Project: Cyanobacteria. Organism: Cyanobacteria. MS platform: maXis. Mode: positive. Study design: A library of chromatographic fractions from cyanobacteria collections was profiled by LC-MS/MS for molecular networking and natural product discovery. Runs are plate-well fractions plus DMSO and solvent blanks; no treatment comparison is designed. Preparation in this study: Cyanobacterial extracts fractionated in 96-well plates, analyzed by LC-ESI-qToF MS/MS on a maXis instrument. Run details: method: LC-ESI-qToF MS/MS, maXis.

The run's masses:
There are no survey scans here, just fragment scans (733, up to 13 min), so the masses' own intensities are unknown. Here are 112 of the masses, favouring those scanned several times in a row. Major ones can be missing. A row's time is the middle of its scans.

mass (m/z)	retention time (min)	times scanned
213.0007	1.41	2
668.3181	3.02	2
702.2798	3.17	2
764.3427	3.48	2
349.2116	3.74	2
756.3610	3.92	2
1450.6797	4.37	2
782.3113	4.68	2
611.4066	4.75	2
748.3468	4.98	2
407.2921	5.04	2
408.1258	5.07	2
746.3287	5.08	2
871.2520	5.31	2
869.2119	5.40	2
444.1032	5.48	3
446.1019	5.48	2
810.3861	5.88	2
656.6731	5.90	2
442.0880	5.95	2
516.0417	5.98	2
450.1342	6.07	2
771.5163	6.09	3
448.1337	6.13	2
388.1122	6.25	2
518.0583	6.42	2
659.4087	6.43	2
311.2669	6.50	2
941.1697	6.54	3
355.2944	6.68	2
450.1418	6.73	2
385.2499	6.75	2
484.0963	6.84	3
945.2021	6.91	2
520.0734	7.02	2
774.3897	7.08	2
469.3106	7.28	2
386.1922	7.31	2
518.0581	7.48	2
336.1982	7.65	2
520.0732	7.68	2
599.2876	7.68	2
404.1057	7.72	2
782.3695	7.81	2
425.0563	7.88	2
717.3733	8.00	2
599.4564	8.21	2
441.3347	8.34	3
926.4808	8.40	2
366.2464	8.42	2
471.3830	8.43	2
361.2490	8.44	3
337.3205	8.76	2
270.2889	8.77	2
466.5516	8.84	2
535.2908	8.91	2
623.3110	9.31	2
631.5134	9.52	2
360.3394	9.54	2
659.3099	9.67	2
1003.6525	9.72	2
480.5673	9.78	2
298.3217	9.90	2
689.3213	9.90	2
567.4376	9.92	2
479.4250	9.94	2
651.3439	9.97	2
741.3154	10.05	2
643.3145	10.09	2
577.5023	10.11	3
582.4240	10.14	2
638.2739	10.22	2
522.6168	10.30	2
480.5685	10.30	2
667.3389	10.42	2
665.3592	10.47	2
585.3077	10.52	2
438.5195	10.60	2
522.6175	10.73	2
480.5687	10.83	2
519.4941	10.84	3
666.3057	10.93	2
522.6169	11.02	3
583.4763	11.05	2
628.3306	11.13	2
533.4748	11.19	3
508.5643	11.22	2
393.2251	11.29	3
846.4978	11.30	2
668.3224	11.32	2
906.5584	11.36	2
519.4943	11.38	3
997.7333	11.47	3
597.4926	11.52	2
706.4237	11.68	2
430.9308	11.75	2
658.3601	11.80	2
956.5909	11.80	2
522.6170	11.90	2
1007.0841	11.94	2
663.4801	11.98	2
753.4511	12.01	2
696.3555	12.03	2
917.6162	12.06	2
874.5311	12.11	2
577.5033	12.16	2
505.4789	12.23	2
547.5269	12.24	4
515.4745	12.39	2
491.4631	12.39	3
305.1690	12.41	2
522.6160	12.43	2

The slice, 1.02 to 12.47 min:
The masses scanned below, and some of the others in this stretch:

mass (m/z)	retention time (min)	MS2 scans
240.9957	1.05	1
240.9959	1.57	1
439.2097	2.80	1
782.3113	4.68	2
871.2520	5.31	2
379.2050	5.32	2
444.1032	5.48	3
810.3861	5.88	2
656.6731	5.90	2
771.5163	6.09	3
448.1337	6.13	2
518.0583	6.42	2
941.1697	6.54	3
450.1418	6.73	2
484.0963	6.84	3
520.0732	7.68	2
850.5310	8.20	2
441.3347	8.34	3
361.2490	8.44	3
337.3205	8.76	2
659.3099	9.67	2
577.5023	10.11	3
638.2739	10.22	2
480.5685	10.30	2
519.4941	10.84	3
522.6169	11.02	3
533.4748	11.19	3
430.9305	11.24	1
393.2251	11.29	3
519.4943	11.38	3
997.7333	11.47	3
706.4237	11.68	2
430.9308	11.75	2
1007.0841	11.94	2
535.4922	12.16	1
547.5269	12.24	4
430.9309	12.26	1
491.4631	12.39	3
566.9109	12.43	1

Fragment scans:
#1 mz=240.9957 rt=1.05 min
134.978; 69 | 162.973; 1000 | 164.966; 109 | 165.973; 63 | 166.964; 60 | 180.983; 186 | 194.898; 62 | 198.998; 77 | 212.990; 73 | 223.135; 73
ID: Likely inorganic or metal-containing ion.

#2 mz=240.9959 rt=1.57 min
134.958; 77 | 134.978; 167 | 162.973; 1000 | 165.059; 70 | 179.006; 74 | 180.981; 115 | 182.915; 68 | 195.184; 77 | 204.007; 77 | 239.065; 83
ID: Likely inorganic or metal-containing ion. This scan alone may not settle the call.

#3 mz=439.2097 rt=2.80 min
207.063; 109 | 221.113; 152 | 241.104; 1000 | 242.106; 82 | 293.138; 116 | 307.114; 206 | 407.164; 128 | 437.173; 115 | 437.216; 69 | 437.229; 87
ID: Best ion formula, uncertain: C24H32NaO6+.
Annotated peaks:
  221.113 = C11H18NaO3+
Structure candidates for C24H32O6 [M+Na]+, most likely first:
  schisandrin A, COc1cc2c(c(OC)c1OC)-c1c(cc(OC)c(OC)c1OC)CC(C)C(C)C2, p=10%
  not listed, p=90%

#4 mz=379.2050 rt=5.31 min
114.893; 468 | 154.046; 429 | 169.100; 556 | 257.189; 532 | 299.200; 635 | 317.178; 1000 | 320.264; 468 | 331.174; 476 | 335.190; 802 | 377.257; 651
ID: Best ion formula, uncertain: C23H32NaOS+. This ion alone may not settle the call.

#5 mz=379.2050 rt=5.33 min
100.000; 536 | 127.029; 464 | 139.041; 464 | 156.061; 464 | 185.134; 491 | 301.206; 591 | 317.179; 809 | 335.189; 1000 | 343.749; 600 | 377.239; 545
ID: Best ion formula, uncertain: C23H32NaOS+. This ion alone may not settle the call.

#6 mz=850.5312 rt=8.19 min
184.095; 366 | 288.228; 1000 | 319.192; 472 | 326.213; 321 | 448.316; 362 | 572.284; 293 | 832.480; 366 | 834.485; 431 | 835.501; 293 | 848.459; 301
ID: Best ion formula, uncertain: C48H78NNaO8P+. This ion alone may not settle the call.
Annotated peaks:
  288.228 = C17H31NNaO+
  319.192 = C19H27O4+
  326.213 = C21H28NO2+
  572.284 = C31H43NO7P+

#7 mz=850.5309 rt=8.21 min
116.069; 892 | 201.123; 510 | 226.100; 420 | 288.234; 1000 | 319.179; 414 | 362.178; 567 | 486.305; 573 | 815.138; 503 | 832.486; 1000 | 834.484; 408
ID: Best ion formula, uncertain: C48H78NNaO8P+. This ion alone may not settle the call.
Annotated peaks:
  201.123 = C12H18NaO+
  288.234 = C19H30NO+

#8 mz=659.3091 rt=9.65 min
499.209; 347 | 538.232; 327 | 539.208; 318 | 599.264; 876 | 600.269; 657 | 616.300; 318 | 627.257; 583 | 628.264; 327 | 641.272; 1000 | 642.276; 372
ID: Best ion formula, uncertain: C36H43N4O8+. The call may need more than this one scan.
Annotated peaks:
  538.232 = C32H32N3O5+
  600.269 = C34H38N3O7+
  616.300 = C35H42N3O7+
  628.264 = C35H38N3O8+

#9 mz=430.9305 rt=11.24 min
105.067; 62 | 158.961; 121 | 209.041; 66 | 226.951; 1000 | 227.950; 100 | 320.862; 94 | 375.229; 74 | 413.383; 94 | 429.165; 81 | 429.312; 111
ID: Likely inorganic or metal-containing ion. This scan alone may not settle the call.

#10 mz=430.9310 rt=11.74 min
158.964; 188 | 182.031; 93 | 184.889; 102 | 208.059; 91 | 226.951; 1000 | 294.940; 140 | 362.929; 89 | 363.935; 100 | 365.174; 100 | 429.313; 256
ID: Likely inorganic or metal-containing ion. This scan alone may not settle the call.

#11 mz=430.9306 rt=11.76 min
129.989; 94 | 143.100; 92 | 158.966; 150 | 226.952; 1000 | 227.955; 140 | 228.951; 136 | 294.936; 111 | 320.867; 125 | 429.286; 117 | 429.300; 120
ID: Likely inorganic or metal-containing ion. This scan alone may not settle the call.

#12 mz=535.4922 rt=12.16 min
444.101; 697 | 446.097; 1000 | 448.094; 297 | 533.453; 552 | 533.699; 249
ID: Best ion formula, uncertain: C34H64NO3+. The selected precursor is its M+1 isotope peak.

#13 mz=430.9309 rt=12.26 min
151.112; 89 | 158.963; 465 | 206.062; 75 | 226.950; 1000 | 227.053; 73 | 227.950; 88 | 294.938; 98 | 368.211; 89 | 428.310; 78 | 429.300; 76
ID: Likely inorganic or metal-containing ion.

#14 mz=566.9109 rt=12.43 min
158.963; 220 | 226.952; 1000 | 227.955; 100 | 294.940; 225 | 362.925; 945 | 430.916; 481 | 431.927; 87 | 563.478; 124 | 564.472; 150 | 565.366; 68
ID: Likely inorganic or metal-containing ion.

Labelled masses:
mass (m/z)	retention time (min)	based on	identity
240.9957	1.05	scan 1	probably an inorganic or metal-containing ion
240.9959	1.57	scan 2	probably an inorganic or metal-containing ion
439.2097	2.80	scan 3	tentatively C24H32NaO6+
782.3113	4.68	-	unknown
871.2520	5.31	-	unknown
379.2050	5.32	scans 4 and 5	tentatively C23H32NaOS+
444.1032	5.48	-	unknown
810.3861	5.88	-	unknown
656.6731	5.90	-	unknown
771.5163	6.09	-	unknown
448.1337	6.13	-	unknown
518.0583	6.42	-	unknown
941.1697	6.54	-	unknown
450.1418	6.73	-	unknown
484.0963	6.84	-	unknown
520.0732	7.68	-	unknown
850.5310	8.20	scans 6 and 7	tentatively C48H78NNaO8P+
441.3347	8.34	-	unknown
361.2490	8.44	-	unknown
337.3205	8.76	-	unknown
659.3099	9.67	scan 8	tentatively C36H43N4O8+
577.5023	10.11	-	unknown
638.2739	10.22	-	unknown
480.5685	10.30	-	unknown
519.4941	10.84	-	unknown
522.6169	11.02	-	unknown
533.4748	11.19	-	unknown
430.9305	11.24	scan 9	probably an inorganic or metal-containing ion
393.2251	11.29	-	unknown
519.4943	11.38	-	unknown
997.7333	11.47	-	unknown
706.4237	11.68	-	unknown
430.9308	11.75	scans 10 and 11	probably an inorganic or metal-containing ion
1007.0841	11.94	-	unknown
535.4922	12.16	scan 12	perhaps an isotope peak of C34H64NO3+
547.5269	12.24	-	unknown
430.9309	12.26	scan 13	probably an inorganic or metal-containing ion
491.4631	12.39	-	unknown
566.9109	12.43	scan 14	probably an inorganic or metal-containing ion